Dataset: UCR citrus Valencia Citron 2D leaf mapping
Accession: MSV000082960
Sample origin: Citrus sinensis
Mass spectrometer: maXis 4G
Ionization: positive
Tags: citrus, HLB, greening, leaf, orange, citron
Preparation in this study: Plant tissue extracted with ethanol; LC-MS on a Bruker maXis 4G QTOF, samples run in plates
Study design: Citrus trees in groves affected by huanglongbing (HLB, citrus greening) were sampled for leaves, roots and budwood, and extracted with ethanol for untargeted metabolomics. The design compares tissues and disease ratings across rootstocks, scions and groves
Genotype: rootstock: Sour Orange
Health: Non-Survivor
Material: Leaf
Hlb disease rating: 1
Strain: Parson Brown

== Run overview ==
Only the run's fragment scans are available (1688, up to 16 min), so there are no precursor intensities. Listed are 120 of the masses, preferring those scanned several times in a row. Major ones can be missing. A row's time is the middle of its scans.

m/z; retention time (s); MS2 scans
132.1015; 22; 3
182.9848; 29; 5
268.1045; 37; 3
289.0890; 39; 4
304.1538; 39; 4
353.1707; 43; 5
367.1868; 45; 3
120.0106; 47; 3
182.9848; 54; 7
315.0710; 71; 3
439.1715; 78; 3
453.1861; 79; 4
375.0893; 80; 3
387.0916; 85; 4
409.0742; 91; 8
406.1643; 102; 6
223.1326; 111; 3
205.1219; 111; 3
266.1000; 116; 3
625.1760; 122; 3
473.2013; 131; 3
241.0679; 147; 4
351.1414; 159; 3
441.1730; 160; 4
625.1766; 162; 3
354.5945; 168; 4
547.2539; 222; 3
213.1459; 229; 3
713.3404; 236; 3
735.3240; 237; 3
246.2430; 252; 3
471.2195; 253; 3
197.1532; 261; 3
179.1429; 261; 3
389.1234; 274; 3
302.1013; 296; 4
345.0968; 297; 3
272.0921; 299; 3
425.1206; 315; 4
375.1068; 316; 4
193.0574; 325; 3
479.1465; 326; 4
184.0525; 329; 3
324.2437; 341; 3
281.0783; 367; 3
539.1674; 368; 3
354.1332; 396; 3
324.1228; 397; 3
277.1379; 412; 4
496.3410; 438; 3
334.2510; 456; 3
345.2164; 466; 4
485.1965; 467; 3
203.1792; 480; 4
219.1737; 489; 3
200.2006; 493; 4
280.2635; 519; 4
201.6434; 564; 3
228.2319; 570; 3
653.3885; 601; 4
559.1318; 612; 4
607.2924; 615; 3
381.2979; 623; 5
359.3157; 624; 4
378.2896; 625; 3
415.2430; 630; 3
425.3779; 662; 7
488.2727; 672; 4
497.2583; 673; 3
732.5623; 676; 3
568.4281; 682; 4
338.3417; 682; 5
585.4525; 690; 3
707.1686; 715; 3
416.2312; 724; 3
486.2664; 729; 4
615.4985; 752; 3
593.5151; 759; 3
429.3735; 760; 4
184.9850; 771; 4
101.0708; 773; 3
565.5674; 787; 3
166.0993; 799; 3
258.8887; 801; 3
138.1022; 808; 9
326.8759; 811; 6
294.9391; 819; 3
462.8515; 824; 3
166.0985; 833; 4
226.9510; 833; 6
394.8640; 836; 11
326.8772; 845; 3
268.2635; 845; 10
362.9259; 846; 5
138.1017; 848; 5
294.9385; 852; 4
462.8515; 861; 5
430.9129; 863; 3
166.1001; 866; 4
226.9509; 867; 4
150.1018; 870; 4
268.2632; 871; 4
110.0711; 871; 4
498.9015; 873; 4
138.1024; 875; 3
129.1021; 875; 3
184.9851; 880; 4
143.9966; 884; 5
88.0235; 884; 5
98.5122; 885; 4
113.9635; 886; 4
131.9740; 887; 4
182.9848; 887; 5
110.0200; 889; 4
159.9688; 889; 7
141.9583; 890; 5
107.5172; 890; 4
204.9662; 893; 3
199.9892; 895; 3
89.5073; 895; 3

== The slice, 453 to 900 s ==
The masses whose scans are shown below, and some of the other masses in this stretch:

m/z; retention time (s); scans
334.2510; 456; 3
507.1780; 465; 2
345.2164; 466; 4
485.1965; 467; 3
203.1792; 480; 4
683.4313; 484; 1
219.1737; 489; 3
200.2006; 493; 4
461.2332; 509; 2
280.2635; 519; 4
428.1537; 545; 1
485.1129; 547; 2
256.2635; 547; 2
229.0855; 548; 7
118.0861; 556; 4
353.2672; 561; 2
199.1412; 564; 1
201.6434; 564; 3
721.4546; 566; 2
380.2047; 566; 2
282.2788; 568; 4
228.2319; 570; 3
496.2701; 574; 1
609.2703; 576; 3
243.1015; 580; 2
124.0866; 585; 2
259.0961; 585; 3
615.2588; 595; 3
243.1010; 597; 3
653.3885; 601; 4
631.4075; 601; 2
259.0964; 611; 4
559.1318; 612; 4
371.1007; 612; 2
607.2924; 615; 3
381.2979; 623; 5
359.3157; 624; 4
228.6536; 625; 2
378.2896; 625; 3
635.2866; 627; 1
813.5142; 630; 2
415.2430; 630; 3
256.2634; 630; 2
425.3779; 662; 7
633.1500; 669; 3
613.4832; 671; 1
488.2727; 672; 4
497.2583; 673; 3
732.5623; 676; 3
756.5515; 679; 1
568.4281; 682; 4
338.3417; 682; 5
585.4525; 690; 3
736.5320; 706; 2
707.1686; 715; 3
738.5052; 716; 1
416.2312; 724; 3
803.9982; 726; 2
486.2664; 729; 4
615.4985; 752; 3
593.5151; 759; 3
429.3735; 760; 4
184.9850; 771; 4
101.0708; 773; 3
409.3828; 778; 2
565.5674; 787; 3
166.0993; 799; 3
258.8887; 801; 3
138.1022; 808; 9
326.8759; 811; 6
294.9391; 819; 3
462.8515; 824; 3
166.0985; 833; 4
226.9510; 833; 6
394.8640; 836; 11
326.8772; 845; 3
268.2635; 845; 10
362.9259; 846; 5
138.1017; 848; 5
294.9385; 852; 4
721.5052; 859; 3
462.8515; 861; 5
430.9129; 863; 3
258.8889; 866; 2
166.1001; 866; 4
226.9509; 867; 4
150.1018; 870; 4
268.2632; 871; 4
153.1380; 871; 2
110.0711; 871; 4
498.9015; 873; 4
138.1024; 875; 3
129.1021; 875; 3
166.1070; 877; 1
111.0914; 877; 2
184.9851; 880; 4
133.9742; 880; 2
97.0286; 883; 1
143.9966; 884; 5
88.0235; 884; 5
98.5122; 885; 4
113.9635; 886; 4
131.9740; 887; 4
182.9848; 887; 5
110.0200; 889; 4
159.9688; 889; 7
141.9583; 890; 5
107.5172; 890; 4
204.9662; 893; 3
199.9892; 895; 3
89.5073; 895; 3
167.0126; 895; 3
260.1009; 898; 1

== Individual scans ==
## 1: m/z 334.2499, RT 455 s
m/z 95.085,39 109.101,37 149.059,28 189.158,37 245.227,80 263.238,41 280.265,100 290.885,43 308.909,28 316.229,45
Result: Fragments with one fitting formula: 109.101 C8H13+.

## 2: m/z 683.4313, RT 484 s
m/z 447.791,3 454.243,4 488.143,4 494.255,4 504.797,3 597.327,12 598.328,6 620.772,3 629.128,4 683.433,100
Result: Composition C35H64NaO11+; not identified further. This ion alone may not settle the call.

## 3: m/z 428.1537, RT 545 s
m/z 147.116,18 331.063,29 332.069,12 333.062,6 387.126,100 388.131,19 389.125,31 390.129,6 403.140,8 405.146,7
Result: Best ion formula, uncertain: C24H22N5OS+. This ion alone may not settle the call.

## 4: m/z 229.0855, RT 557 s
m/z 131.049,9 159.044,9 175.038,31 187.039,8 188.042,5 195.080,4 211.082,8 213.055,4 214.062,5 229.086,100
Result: Neutral losses: C3H6 to 187.039. Ion C14H13O3+, likely [M+H]+ of C14H12O3; structure open. Likely class: Coumarins and derivatives.
Structure candidates, most likely first: Marmesin, CC(C)(O)C1Cc2cc3ccc(=O)oc3cc2O1 as [M+H-H2O]+: 10%; 2-prop-1-en-2-yl-2,3-dihydrofuro[2,3-g]chromen-6-one, C=C(C)C1Cc2cc3oc(=O)ccc3cc2O1 as [M+H]+: 9%; angenomalin, C=C(C)C1Cc2c(ccc3ccc(=O)oc23)O1 as [M+H]+: 5%; not listed: 76%

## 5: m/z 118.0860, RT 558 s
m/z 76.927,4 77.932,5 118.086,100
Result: Best ion formula, uncertain: C5H12NO2+.

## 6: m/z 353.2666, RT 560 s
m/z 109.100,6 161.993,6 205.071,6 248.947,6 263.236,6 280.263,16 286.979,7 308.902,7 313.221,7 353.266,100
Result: Composition C19H38NaO4+; not identified further. This ion alone may not settle the call.

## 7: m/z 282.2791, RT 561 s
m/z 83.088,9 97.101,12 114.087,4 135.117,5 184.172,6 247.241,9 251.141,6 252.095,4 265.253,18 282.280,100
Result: Neutral losses: NH3 to 265.253, H2O + NH3 to 247.241. A weak lead: FA 18:1 amide, C18H35NO, [M+H]+.

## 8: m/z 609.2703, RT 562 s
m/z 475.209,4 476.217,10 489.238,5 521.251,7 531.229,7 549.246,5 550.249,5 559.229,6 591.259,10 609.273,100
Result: Neutral losses: H2O to 591.259, C2H4O2 to 549.246. Best ion formula, uncertain: C35H37N4O6+. Likely class: Tetrapyrroles and derivatives.

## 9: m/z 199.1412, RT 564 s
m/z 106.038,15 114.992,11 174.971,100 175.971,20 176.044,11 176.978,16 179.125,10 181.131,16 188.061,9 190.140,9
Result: Neutral losses: H2O to 181.131.

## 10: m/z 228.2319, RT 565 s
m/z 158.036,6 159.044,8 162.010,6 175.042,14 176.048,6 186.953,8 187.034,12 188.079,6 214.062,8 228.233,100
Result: Best ion formula, uncertain: C14H30NO+. A better scan would help confirm this.

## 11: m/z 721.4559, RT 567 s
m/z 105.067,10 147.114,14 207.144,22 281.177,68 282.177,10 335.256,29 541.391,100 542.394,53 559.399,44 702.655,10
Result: Neutral losses: C6H10O5 to 559.399, C6H12O6 to 541.391.

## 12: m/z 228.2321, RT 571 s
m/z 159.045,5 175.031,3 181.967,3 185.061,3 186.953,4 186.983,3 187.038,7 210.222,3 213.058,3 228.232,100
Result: Neutral losses: H2O to 210.222. Best ion formula, uncertain: C14H30NO+. A better scan would help confirm this.

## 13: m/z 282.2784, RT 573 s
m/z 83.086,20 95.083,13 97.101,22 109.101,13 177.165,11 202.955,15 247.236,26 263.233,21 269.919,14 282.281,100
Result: Best ion formula, uncertain: C18H36NO+.

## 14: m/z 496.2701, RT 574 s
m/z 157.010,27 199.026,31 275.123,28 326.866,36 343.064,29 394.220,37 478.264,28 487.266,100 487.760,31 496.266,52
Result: No annotation.

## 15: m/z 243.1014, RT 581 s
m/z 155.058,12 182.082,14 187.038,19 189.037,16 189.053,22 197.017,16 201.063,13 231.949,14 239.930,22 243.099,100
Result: Neutral losses: C4H8 to 187.038. Best ion formula, uncertain: C15H15O3+.

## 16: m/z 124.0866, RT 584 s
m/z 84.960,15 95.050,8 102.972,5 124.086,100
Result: Best ion formula, uncertain: C6H10N3+.

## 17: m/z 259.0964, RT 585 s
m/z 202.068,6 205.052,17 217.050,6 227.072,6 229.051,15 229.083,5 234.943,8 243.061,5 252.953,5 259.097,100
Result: Neutral losses: C3H6 to 217.050. Composition C15H15O4+; not identified further.

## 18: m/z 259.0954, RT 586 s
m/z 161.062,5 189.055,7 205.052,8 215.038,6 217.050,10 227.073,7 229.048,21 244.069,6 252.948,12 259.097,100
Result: Neutral losses: C3H6 to 217.050. Best ion formula, uncertain: C15H15O4+.

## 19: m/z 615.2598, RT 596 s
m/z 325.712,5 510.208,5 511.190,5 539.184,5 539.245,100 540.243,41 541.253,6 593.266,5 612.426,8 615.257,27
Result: Best ion formula, uncertain: C35H36N4NaO5+. This ion alone may not settle the call.

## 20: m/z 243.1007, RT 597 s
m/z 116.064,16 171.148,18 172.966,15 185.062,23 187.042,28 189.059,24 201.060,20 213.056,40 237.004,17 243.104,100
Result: Composition C15H15O3+; not identified further. A better scan would help confirm this.

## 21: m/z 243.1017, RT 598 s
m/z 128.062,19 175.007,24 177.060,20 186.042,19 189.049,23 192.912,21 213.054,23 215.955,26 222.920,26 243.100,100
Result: Composition C15H15O3+; not identified further. A better scan would help confirm this.

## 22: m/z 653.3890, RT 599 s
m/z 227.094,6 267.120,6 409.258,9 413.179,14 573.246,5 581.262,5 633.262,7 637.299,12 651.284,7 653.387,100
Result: Best ion formula, uncertain: C33H58NaO11+. A better scan would help confirm this.

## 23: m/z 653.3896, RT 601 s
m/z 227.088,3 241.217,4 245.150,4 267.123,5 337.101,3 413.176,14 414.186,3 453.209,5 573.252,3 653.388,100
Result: Ion C33H58NaO11+, likely [M+Na]+ of C33H58O11; structure open. A better scan would help confirm this.

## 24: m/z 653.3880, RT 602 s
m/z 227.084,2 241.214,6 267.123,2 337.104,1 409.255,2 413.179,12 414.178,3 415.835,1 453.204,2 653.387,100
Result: Ion C33H58NaO11+, likely [M+Na]+ of C33H58O11; structure open. A better scan would help confirm this.

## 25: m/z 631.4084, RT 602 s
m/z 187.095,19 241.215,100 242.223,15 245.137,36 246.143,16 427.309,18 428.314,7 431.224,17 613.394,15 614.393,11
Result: Appears at about the same time as scan 23, and together they fit one molecule, C33H58O11, as [M+Na]+ there and [M+H]+ here. That would make the ion C33H59O11+.

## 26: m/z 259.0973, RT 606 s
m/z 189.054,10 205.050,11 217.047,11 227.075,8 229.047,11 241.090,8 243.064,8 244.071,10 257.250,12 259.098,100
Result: Best ion formula, uncertain: C15H15O4+.

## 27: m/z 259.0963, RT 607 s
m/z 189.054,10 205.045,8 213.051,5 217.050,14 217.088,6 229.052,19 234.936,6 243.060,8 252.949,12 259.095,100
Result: Neutral losses: C3H6 to 217.050. Ion C15H15O4+, likely [M+H]+ of C15H14O4; structure open.

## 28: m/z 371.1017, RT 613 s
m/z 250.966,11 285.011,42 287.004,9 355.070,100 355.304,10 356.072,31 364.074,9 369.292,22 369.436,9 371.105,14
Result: Reads as siloxane background ion. A better scan would help confirm this.

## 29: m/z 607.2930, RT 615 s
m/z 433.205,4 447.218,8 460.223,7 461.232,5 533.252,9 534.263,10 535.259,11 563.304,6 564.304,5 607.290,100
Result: Neutral losses: CO2 to 563.304, C6H10O4 to 461.232. Ion C36H39N4O5+, likely [M+H]+ of C36H38N4O5; structure open. Likely class: Tetrapyrroles and derivatives. A better scan would help confirm this.

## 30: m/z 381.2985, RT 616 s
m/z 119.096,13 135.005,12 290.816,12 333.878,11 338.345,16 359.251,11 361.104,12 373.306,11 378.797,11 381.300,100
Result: Best ion formula, uncertain: C23H41O4+. A better scan would help confirm this. Some main peaks are unassigned, so the spectrum may be mixed.

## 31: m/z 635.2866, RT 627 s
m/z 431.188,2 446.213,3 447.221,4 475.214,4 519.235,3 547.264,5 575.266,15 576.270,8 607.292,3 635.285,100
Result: Ion C37H39N4O6+, likely [M+H]+ of C37H38N4O6; structure open. Likely class: Tetrapyrroles and derivatives.

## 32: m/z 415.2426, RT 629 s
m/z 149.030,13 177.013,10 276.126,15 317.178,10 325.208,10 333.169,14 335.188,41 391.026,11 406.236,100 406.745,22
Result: Not annotated.

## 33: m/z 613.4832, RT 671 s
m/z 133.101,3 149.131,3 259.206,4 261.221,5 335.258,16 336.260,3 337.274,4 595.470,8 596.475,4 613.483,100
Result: Ion C39H65O5+, likely [M+H]+ of C39H64O5; structure open. Likely class: Glycerolipids.

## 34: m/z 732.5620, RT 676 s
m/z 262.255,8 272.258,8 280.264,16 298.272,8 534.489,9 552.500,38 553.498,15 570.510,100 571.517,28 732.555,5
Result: Ion C40H78NO10+, likely [M+H]+ of C40H77NO10; structure open. Likely class: Sphingolipids.

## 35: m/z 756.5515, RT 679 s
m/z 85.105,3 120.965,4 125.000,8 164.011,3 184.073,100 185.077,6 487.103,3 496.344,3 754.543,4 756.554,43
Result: [M+H]+ of PC 34:3, C42H78NO8P (rule-based lipid annotation).

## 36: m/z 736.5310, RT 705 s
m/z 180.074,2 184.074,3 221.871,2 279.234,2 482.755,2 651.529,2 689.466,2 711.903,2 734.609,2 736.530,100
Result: [M+H]+ of PC O-34:6, C42H74NO7P (rule-based lipid annotation).

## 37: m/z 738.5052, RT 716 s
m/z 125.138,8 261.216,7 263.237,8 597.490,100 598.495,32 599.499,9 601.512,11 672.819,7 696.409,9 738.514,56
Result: Level 3: PE 36:5 | C41H72NO8P | [M+H]+.

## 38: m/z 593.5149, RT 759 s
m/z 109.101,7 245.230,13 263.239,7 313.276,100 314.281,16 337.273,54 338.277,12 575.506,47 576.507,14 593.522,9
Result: Ion C37H69O5+, likely [M+H]+ of C37H68O5; structure open. Likely class: Glycerolipids.

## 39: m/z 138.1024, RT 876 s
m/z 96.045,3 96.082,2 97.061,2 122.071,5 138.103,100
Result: Ion C7H12N3+, likely [M+H]+ of C7H11N3; structure open.
Structure candidates for C7H11N3 [M+H]+, most likely first: 4-propan-2-ylpyrimidin-2-amine, CC(C)c1ccnc(N)n1: 10%; 5-(2-methylprop-1-enyl)-1H-imidazol-2-amine, CC(C)=Cc1cnc(N)[nH]1: 3%; not listed: 87%

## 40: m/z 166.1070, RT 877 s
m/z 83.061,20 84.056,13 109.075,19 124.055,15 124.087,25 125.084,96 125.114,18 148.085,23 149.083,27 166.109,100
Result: Best ion formula, uncertain: C7H12N5+.

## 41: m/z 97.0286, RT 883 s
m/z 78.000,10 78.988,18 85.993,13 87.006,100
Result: Best ion formula, uncertain: C5H5O2+. A better scan would help confirm this. Some main peaks are unassigned, so the spectrum may be mixed.

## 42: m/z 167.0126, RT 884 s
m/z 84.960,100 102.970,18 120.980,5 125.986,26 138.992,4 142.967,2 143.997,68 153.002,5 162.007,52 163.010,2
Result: Likely calcium adduct ion: CaC5H7N2O2+.

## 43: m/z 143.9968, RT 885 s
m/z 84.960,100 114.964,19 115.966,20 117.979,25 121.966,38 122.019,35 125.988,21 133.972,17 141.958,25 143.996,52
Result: Reads as inorganic or metal-containing ion. A better scan would help confirm this.

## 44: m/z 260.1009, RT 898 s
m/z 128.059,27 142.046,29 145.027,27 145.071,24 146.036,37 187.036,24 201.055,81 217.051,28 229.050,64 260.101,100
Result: Neutral losses: C5H8O4 to 128.059.

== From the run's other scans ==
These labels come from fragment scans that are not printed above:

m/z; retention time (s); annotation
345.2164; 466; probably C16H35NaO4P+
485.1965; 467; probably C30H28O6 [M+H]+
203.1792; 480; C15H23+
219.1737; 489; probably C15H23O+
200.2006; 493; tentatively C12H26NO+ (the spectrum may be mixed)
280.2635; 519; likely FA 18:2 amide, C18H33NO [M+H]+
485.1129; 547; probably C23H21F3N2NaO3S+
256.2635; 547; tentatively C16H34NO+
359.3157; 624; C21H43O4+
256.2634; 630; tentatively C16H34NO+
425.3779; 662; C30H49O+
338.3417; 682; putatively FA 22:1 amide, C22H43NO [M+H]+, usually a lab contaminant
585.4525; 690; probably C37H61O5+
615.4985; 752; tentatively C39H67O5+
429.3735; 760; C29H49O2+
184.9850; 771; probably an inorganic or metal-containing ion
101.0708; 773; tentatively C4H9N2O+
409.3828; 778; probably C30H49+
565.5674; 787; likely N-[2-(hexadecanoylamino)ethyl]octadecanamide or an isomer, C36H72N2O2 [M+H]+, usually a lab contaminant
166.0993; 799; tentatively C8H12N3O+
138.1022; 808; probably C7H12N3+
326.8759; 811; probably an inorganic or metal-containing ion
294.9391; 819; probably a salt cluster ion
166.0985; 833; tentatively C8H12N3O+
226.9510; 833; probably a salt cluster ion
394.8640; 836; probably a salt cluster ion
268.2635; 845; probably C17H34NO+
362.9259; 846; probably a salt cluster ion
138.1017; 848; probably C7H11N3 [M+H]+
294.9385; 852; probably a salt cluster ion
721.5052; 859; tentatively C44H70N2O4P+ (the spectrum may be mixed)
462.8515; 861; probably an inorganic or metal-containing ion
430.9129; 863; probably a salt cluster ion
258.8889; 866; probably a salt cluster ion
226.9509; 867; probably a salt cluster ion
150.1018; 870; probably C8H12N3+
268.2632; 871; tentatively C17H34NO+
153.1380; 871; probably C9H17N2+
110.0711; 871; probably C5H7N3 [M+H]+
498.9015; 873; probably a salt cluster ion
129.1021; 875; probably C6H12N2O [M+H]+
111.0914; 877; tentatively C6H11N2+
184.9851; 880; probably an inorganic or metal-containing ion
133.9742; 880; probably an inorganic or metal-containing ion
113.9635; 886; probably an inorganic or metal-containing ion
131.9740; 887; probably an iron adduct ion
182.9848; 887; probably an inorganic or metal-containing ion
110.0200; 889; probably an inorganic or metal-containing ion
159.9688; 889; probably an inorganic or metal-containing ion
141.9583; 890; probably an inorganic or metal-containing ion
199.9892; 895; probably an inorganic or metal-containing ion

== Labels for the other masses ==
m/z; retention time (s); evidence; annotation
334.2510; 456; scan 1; no label
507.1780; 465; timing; probably [M+Na]+ of the molecule that gives 485.1965 (C30H28O6)
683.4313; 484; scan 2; probably C35H64NaO11+
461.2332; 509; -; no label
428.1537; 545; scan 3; tentatively C24H22N5OS+
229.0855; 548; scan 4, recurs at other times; probably C14H12O3 [M+H]+ (perhaps background, or a peak's tail)
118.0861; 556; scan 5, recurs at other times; tentatively C5H12NO2+ (perhaps background, or a peak's tail)
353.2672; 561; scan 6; probably C19H38NaO4+
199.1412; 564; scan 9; no label
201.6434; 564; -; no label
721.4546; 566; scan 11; no label
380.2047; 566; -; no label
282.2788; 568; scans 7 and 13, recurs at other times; tentatively FA 18:1 amide, C18H35NO [M+H]+, usually a lab contaminant (perhaps background, or a peak's tail)
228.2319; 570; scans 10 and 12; tentatively C14H30NO+
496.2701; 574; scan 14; no label
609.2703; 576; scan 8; tentatively C35H37N4O6+
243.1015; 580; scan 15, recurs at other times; tentatively C15H15O3+ (perhaps background, or a peak's tail)
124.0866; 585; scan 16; tentatively C6H10N3+
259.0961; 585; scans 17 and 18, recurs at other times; probably C15H15O4+ (perhaps background, or a peak's tail)
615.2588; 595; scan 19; tentatively C35H36N4NaO5+
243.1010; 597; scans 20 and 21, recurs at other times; probably C15H15O3+ (perhaps background, or a peak's tail)
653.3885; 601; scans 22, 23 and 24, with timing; probably [M+Na]+ of the molecule that gives 631.4075 (C33H58O11)
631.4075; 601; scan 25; probably C33H58O11 [M+H]+
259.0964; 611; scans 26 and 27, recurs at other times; probably C15H14O4 [M+H]+ (perhaps background, or a peak's tail)
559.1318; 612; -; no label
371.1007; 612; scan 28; probably a siloxane background ion
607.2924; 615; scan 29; probably C36H38N4O5 [M+H]+
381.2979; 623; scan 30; tentatively C23H41O4+ (the spectrum may be mixed)
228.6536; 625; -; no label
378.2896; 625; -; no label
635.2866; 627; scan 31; probably C37H38N4O6 [M+H]+
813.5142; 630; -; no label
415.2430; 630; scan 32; no label
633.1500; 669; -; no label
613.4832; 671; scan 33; probably C39H64O5 [M+H]+
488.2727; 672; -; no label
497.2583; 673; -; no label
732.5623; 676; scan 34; probably C40H77NO10 [M+H]+
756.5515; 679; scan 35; PC 34:3, C42H78NO8P [M+H]+
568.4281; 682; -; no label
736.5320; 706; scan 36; PC O-34:6, C42H74NO7P [M+H]+
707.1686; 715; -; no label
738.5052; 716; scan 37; PE 36:5, C41H72NO8P [M+H]+
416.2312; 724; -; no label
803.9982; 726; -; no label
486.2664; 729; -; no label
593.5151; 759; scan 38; probably C37H68O5 [M+H]+
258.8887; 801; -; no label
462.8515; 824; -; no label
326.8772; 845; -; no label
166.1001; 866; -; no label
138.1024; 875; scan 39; probably C7H11N3 [M+H]+
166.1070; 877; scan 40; tentatively C7H12N5+
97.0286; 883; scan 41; tentatively C5H5O2+ (the spectrum may be mixed)
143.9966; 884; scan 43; probably an inorganic or metal-containing ion
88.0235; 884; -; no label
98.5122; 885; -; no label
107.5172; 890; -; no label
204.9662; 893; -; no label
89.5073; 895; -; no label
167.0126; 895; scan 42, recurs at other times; probably a calcium adduct ion (perhaps background, or a peak's tail)
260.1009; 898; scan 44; no label

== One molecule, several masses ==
- At 467 s, 2 masses probably come from one molecule, C30H28O6: 485.1965 [M+H]+ and 507.1780 [M+Na]+.
- At 601 s, 2 masses probably come from one molecule, C33H58O11: 631.4075 [M+H]+ and 653.3885 [M+Na]+.